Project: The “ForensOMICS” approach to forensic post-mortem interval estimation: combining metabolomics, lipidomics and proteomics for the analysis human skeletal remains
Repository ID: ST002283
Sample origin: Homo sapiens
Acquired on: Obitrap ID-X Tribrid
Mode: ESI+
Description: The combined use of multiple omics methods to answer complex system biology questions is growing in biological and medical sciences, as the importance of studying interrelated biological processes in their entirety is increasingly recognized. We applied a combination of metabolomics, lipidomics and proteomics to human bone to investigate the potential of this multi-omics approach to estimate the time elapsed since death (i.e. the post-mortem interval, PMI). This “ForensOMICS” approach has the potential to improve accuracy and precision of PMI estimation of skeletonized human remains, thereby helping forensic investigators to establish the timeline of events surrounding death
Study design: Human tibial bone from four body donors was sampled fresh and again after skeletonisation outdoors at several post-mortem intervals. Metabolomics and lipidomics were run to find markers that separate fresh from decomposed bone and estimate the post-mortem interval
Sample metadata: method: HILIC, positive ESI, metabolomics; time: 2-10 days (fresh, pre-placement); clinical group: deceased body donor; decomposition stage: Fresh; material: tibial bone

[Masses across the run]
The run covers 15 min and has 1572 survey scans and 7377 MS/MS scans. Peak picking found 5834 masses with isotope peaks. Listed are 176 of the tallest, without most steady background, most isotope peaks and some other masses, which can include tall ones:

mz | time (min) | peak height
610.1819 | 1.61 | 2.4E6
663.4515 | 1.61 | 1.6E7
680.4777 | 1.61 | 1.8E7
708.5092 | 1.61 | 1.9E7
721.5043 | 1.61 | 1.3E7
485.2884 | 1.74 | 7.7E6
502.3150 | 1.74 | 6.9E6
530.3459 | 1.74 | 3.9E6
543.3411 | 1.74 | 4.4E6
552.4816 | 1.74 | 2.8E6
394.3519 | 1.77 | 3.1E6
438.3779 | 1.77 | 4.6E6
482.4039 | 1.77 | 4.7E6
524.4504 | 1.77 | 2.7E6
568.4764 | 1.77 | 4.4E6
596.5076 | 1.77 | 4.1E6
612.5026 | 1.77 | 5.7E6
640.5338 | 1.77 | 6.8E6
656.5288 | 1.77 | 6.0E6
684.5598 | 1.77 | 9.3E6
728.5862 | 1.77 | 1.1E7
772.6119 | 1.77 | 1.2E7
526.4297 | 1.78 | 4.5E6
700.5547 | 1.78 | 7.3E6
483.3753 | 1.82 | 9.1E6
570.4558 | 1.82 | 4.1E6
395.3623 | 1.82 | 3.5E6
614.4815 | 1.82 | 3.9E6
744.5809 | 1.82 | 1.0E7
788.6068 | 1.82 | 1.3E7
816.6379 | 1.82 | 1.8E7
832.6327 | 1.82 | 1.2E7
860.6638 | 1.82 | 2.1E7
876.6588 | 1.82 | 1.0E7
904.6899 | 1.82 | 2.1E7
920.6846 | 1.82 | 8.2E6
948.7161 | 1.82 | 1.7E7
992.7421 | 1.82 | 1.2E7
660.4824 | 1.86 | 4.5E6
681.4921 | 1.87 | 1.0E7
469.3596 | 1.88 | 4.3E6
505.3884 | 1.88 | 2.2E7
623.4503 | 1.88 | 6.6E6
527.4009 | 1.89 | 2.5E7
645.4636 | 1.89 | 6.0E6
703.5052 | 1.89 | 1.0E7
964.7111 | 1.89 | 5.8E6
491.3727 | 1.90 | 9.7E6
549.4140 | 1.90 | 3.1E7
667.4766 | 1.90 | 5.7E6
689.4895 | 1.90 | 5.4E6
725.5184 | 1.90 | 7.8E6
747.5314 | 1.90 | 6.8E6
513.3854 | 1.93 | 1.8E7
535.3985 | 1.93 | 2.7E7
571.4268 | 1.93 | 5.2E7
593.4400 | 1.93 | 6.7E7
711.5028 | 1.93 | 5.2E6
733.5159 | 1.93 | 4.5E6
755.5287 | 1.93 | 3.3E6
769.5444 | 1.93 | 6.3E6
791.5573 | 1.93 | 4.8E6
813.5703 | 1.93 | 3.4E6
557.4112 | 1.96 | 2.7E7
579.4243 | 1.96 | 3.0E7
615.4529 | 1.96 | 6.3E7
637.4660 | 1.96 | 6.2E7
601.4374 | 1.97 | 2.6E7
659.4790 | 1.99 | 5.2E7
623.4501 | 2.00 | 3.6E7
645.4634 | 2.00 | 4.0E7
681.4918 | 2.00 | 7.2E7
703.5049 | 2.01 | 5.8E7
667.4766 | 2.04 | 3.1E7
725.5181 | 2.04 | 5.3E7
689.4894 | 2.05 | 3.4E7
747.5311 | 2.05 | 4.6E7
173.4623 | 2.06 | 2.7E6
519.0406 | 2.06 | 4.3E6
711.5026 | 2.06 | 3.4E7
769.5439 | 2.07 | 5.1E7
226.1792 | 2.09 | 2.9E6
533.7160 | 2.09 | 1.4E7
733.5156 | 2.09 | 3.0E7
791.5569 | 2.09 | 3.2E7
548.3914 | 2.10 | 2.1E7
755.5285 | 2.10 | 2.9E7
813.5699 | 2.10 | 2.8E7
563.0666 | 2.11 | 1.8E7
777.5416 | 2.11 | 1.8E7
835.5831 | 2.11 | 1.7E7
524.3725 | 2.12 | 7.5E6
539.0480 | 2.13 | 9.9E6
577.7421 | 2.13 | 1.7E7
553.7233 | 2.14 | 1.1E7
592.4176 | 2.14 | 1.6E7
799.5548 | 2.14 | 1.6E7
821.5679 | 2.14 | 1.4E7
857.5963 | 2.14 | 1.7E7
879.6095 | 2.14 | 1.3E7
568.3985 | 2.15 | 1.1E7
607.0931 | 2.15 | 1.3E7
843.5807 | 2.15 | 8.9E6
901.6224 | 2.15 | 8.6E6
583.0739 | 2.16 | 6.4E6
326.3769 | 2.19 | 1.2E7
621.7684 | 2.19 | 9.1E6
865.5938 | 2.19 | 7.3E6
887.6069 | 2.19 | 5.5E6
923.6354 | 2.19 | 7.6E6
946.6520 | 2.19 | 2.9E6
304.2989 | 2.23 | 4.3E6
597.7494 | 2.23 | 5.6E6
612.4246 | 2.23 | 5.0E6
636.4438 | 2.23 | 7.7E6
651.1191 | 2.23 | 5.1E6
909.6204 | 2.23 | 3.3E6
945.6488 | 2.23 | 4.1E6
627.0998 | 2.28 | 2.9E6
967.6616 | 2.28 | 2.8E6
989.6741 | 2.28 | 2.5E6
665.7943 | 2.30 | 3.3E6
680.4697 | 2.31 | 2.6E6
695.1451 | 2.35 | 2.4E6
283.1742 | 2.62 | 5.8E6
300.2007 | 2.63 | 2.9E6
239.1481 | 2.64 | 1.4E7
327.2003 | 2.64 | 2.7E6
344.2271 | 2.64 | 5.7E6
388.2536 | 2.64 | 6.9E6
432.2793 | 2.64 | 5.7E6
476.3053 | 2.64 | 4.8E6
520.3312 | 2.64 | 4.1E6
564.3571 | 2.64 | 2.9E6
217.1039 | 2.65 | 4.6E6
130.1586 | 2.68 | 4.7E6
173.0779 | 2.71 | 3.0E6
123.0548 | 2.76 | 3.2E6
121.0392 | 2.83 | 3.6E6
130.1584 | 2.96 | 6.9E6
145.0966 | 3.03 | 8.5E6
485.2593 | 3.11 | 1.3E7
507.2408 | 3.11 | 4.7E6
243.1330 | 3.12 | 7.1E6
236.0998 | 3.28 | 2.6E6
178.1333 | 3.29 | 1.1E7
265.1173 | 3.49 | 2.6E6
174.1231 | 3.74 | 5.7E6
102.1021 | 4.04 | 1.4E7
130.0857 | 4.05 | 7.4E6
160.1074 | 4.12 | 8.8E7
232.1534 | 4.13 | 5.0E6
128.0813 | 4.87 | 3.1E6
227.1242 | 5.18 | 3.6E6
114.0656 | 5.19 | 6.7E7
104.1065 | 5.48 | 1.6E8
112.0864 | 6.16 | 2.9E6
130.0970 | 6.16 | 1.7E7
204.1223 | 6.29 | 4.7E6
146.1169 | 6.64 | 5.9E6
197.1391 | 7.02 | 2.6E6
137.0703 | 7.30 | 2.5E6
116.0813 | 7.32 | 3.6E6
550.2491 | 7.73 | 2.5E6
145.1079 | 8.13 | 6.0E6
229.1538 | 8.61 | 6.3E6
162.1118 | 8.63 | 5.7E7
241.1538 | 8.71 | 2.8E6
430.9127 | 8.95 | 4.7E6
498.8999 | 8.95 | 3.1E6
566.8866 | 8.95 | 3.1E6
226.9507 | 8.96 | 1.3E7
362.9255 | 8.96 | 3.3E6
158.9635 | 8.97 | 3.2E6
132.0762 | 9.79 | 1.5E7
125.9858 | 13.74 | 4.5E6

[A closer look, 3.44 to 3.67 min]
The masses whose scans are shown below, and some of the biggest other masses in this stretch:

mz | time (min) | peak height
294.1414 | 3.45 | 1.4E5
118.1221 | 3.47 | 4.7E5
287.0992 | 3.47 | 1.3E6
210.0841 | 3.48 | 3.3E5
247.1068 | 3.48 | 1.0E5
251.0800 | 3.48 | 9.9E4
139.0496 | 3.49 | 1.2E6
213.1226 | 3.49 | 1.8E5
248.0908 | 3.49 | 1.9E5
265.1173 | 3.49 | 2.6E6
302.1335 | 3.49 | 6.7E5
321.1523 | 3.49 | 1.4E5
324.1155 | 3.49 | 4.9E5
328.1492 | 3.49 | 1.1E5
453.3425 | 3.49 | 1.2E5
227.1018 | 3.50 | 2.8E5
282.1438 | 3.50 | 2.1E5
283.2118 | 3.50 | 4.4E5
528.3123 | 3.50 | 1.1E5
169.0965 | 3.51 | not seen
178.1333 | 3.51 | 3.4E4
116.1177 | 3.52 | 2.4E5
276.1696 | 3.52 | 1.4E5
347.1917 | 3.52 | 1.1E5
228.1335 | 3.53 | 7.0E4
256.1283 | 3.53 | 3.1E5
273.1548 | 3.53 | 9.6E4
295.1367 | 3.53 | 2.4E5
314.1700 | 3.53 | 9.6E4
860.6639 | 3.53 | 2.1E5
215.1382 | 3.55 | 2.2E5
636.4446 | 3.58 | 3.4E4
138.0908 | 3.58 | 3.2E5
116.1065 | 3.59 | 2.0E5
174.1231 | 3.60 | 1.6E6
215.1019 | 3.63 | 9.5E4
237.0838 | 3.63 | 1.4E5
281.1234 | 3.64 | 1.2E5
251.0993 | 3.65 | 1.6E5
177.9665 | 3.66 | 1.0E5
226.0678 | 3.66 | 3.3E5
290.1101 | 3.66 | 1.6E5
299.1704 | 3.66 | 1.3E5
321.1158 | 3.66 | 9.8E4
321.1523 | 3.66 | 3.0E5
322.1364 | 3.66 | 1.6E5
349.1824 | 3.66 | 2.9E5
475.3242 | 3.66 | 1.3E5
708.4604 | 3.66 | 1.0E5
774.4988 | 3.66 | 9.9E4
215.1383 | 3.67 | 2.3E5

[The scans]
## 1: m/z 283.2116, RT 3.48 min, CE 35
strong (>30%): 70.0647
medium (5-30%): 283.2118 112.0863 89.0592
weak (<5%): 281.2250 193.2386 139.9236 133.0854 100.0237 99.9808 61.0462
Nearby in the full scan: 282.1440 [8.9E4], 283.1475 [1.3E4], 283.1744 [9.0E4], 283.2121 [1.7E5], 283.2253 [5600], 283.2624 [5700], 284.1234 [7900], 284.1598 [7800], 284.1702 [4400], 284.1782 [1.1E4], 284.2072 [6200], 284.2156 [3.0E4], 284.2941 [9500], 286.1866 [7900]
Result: Ranked ion formulas (unconfirmed): C14H27N4O2+, score 0.68. Assuming C14H27N4O2+: fragments: 112.0863 C5H10N3+, 70.0647 C4H8N+.

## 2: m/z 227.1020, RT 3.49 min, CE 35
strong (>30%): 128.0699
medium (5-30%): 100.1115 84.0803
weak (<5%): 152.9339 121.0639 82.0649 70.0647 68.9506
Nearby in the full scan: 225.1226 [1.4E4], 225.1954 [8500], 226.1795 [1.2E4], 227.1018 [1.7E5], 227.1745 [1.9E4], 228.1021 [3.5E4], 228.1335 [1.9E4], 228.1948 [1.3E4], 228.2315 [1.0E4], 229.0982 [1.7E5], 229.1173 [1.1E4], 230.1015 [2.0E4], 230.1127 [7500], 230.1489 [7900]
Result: C10H15N2O4+; most likely C10H14N2O4 as [M+H]+. No structure assigned. Likely class: Carboxylic acids and derivatives.
Peak assignments: 84.0803 C5H10N+; 128.0699 C6H10NO2+

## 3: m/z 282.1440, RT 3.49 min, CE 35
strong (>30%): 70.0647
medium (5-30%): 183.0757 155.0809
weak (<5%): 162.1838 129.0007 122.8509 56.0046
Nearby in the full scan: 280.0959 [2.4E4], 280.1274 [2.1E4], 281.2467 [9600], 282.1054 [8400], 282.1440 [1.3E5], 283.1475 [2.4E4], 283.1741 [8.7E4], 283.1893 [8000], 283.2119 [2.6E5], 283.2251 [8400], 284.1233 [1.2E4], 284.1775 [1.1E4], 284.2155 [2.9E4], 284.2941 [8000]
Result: Tentative composition C13H20N3O4+.
Peak assignments: 70.0647 C4H8N+; 155.0809 C7H11N2O2+; 183.0757 C8H11N2O3+

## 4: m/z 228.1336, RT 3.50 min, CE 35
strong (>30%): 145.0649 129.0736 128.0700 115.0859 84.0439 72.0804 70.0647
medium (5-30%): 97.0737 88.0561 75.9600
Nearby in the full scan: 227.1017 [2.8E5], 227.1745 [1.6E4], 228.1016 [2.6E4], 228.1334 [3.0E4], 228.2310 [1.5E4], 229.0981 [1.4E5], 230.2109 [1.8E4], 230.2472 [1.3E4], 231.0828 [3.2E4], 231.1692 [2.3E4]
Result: Tentative composition C10H18N3O3+. The spectrum may be mixed.
Peak assignments: 70.0647 C4H8N+; 72.0804 C4H10N+; 84.0439 C4H6NO+; 115.0859 C5H11N2O+; 128.0700 C6H10NO2+

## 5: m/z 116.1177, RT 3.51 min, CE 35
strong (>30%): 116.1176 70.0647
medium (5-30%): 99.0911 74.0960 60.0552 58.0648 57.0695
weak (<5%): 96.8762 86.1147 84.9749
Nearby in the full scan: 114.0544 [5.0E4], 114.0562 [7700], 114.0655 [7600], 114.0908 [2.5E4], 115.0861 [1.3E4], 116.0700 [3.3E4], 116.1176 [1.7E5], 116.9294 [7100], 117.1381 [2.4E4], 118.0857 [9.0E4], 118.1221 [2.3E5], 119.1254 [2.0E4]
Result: C5H14N3+; most likely C5H13N3 as [M+H]+. No structure assigned. Likely class: Organonitrogen compounds.
Ranked candidates for C5H13N3 [M+H]+: 2-butylguanidine, CCCCN=C(N)N (22%); something else (78%)
Peak assignments: 57.0695 C4H9+; 58.0648 C3H8N+; 70.0647 C4H8N+; 74.0960 C4H12N+; 99.0911 C5H11N2+; 116.1176 C5H14N3+ precursor

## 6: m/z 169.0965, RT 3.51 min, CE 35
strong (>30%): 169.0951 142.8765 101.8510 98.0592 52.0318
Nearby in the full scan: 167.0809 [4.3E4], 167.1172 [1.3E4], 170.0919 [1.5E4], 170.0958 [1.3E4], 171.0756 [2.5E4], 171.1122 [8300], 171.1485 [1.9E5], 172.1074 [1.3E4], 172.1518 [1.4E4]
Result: C8H13N2O2+; most likely C8H12N2O2 as [M+H]+. No structure assigned.

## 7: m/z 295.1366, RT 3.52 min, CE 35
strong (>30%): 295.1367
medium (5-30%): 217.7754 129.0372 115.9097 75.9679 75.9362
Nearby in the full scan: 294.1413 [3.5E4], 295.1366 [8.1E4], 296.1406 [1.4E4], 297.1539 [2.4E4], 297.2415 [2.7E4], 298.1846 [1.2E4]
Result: Ion formula C11H20N4NaO4+; adduct and structure open. Another ion of the same compound would help confirm this.

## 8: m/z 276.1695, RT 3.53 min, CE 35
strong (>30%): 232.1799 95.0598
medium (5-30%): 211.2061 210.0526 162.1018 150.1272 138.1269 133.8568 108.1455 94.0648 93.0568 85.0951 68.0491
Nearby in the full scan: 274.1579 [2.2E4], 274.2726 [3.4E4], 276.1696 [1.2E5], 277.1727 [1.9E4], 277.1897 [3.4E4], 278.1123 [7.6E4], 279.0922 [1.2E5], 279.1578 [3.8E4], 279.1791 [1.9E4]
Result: Ion formula C15H22N3O2+; adduct and structure open.
Ranked candidates for C15H21N3O2 [M+H]+: CCCCCc1cccn1C(Cc1cnc[nH]1)C(=O)O (in silico) (12%); something else (88%)
Peak assignments: 68.0491 C4H6N+; 94.0648 C6H8N+; 95.0598 C5H7N2+; 138.1269 C9H16N+; 150.1272 C10H16N+; 162.1018 C9H12N3+; 232.1799 C14H22N3+

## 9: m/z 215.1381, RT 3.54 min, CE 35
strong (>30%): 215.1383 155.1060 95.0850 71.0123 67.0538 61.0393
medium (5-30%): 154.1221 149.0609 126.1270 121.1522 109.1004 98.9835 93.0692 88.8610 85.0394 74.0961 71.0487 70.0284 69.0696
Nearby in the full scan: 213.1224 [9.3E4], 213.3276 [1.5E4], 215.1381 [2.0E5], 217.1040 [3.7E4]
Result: [M+H]+ of C10H18N2O3; best candidate, uncertain: Dethiobiotin, CC1NC(=O)NC1CCCCCC(=O)O.
Ranked candidates for C10H18N2O3 [M+H]+: Dethiobiotin, CC1NC(=O)NC1CCCCCC(=O)O (57%); something else (43%)
Peak assignments: 67.0538 C5H7+; 69.0696 C5H9+; 70.0284 C3H4NO+; 71.0123 C3H3O2+; 71.0487 C4H7O+; 74.0961 C4H12N+; 85.0394 C3H5N2O+; 93.0692 C7H9+; 95.0850 C7H11+; 109.1004 C8H13+; 126.1270 C8H16N+; 154.1221 C9H16NO+; 155.1060 C9H15O2+; 215.1383 C10H19N2O3+ precursor

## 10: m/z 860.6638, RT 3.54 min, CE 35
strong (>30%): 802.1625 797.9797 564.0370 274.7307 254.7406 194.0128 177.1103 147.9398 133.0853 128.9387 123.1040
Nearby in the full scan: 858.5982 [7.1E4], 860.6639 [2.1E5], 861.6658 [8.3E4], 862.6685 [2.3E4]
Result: Tentative composition C44H94NO14+. This scan alone may not settle the call. Much of the strong signal is not assigned to this ion.

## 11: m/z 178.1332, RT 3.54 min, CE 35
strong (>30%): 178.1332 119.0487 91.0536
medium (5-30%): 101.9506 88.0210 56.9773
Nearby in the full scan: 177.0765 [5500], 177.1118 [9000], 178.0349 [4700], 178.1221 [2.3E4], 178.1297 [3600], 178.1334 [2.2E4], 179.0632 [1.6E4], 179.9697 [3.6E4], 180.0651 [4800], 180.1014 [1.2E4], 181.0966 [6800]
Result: [M+H]+ of C10H15N3; best candidate, uncertain: Bethanidine, CN=C(NC)NCc1ccccc1. The spectrum may be mixed.

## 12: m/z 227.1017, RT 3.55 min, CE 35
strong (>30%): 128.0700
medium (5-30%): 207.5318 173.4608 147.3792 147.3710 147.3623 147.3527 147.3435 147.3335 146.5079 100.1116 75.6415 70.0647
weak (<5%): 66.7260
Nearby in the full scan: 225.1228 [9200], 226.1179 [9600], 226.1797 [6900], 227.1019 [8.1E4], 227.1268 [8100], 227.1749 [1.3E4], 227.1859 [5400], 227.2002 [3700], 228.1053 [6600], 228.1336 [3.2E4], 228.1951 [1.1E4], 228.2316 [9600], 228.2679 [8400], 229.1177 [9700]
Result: C10H15N2O4+; most likely C10H14N2O4 as [M+H]+. No structure assigned. Likely class: Carboxylic acids and derivatives.
Peak assignments: 70.0647 C4H8N+; 128.0700 C6H10NO2+

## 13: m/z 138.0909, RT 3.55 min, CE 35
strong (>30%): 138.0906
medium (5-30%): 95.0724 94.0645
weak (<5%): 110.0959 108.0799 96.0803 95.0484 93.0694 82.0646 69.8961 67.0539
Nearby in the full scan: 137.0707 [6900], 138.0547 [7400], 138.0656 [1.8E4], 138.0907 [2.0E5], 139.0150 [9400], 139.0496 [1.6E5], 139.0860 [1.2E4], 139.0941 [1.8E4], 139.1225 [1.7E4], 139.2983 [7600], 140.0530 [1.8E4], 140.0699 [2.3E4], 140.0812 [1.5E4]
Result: C8H12NO+; most likely C8H11NO as [M+H]+. No structure assigned. Likely class: Pyridines and derivatives.
Peak assignments: 67.0539 C5H7+; 82.0646 C5H8N+; 93.0694 C7H9+; 94.0645 C6H8N+; 95.0484 C6H7O+; 96.0803 C6H10N+; 108.0799 C7H10N+; 110.0959 C7H12N+; 138.0906 C8H12NO+ precursor

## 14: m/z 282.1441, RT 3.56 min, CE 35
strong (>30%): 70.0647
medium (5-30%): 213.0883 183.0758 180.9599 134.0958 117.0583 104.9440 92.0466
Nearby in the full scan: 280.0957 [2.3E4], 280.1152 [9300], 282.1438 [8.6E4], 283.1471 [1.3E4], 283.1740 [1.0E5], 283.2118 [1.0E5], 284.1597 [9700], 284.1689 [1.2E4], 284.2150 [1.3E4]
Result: Tentative composition C13H20N3O4+.
Peak assignments: 70.0647 C4H8N+; 134.0958 C9H12N+; 183.0758 C8H11N2O3+

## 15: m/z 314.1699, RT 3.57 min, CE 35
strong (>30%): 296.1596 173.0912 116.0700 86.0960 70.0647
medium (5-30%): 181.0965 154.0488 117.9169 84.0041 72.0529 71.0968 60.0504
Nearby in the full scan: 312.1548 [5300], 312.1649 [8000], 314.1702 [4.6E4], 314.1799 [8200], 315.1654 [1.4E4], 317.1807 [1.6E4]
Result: C14H24N3O5+; most likely C14H23N3O5 as [M+H]+. No structure assigned. Likely class: Polypeptides.
Ranked candidates for C14H23N3O5 [M+H]+: CC(C)CC(NC=O)C(=O)NCC(=O)N1CCCC1C(=O)O (in silico) (9%); CCC(C)C(NC=O)C(=O)NCC(=O)N1CCCC1C(=O)O (in silico) (5%); something else (86%)
Peak assignments: 70.0647 C4H8N+; 86.0960 C5H12N+; 116.0700 C5H10NO2+; 154.0488 C7H8NO3+; 173.0912 C7H13N2O3+; 181.0965 C9H13N2O2+; 296.1596 C14H22N3O4+

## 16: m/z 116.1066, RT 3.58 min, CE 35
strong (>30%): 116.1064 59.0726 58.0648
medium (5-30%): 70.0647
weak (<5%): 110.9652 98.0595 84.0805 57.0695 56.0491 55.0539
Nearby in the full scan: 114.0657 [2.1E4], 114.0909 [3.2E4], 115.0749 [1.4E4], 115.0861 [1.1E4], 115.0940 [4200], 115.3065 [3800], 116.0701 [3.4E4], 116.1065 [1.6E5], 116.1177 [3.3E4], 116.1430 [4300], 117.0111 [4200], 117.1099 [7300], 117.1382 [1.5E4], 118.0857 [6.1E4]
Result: Ion formula C6H14NO+; adduct and structure open.
Peak assignments: 58.0648 C3H8N+; 70.0647 C4H8N+; 116.1064 C6H14NO+ precursor

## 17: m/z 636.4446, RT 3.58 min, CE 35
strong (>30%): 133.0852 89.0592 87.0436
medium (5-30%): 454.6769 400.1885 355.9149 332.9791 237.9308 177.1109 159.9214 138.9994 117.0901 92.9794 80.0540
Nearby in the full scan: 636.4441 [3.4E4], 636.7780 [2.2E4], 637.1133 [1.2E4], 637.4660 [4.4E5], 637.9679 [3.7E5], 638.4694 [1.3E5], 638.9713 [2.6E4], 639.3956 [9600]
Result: No confident match or formula.

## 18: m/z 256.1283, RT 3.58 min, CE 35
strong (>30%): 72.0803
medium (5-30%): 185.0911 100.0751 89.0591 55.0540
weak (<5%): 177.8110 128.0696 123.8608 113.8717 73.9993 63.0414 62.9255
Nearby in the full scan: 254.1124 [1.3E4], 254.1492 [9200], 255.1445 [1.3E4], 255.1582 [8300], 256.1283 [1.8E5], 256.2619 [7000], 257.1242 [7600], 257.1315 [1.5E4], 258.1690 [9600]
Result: Ion formula C11H18N3O4+; adduct and structure open. Likely class: Carboxylic acids and derivatives.
Peak assignments: 55.0540 C4H7+; 72.0803 C4H10N+; 89.0591 C4H9O2+; 100.0751 C5H10NO+; 128.0696 C6H10NO2+; 185.0911 C8H13N2O3+

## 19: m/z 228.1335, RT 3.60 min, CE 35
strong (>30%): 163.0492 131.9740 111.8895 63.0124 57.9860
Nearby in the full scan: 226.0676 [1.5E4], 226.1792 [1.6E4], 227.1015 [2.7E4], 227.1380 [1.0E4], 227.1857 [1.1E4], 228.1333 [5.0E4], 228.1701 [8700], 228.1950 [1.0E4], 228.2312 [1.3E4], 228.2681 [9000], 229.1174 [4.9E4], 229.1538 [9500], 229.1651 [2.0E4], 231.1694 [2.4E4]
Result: Tentative composition C10H18N3O3+. This scan alone may not settle the call.

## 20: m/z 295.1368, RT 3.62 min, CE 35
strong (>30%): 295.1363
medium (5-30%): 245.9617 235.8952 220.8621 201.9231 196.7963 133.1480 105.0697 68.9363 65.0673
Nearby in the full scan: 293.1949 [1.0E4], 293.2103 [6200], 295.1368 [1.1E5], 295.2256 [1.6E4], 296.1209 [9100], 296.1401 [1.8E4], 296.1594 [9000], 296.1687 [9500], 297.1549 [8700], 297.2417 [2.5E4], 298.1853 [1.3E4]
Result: Ion formula C11H20N4NaO4+; adduct and structure open. Another ion of the same compound would help confirm this.

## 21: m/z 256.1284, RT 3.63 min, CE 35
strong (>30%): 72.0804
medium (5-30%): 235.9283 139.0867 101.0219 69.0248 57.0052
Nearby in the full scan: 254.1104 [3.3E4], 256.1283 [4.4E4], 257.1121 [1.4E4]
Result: Tentative composition C11H18N3O4+.
Peak assignments: 72.0804 C4H10N+; 101.0219 C4H5O3+; 139.0867 C7H11N2O+

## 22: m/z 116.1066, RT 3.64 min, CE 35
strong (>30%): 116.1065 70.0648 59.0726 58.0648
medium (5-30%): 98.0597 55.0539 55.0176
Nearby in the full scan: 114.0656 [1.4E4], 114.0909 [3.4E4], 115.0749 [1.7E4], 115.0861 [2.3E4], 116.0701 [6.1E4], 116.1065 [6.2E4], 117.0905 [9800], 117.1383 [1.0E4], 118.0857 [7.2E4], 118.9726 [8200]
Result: [M]+ of C6H14NO, probably Acetonyltrimethylammonium, CC(=O)C[N+](C)(C)C.
Ranked candidates for C6H14NO [M]+: Acetonyltrimethylammonium, CC(=O)C[N+](C)(C)C (72%); something else (28%)
Peak assignments: 55.0176 C3H3O+; 55.0539 C4H7+; 58.0648 C3H8N+ dimethyliminium; 70.0648 C4H8N+; 116.1065 C6H14NO+ precursor

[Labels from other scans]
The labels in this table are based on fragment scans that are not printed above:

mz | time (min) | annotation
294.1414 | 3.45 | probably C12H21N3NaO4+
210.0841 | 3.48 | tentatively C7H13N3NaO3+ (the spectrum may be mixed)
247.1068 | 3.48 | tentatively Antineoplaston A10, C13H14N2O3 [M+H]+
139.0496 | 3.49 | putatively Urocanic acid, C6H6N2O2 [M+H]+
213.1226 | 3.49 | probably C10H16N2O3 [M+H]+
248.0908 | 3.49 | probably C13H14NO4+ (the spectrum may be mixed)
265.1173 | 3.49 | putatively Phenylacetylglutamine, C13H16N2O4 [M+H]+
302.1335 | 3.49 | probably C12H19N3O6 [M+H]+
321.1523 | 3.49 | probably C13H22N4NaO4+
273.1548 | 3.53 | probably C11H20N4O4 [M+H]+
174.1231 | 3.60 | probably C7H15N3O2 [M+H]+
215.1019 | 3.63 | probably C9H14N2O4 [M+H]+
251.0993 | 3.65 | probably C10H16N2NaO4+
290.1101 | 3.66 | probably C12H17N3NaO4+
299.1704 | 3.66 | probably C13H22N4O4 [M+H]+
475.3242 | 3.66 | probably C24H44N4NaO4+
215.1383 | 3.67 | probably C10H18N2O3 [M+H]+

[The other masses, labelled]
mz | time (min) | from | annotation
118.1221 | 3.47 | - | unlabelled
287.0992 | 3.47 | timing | probably [M+Na]+ of the molecule that gives 265.1173 (putatively Phenylacetylglutamine)
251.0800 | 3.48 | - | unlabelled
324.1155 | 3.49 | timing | probably [M+Na]+ of the molecule that gives 302.1335 (C12H19N3O6)
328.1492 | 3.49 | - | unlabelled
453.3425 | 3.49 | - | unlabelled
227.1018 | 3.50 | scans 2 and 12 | probably C10H14N2O4 [M+H]+
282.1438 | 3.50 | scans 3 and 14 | tentatively C13H20N3O4+
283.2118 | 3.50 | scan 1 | unlabelled
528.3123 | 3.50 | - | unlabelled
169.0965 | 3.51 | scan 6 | probably C8H12N2O2 [M+H]+ (not in the survey scan, so doubtful)
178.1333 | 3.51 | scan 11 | tentatively Bethanidine, C10H15N3 [M+H]+ (the spectrum may be mixed)
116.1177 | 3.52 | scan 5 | probably C5H13N3 [M+H]+
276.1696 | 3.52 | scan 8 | C15H22N3O2+
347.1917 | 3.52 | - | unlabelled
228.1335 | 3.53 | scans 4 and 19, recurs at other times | tentatively C10H18N3O3+ (the spectrum may be mixed) (perhaps background, or a peak's tail)
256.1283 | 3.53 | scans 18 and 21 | C11H18N3O4+
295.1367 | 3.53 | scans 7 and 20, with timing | probably [M+Na]+ of the molecule that gives 273.1548 (C11H20N4O4)
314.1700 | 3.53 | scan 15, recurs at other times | probably C14H23N3O5 [M+H]+ (perhaps background, or a peak's tail)
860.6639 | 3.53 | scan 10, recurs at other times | tentatively C44H94NO14+ (the spectrum may be mixed) (perhaps background, or a peak's tail)
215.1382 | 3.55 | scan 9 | tentatively Dethiobiotin, C10H18N2O3 [M+H]+
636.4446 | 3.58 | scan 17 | unlabelled
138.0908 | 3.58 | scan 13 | probably C8H11NO [M+H]+
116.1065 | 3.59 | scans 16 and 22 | likely Acetonyltrimethylammonium, C6H14NO [M]+
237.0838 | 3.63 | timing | probably [M+Na]+ of the molecule that gives 215.1019 (C9H14N2O4)
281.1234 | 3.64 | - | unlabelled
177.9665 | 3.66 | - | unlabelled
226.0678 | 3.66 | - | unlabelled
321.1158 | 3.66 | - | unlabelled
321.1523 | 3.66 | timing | probably [M+Na]+ of the molecule that gives 299.1704 (C13H22N4O4)
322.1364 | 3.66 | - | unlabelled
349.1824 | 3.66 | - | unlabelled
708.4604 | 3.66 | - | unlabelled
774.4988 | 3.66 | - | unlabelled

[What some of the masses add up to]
- At 3.49 min, 2 masses probably come from one molecule, putatively Phenylacetylglutamine (C13H16N2O4): 265.1173 [M+H]+ and 287.0992 [M+Na]+.
- At 3.49 min, 2 masses probably come from one molecule, C12H19N3O6: 302.1335 [M+H]+ and 324.1155 [M+Na]+.
- At 3.53 min, 2 masses probably come from one molecule, C11H20N4O4: 273.1548 [M+H]+ and 295.1367 [M+Na]+.
- At 3.63 min, 2 masses probably come from one molecule, C9H14N2O4: 215.1019 [M+H]+ and 237.0838 [M+Na]+.
- At 3.66 min, 2 masses probably come from one molecule, C13H22N4O4: 299.1704 [M+H]+ and 321.1523 [M+Na]+.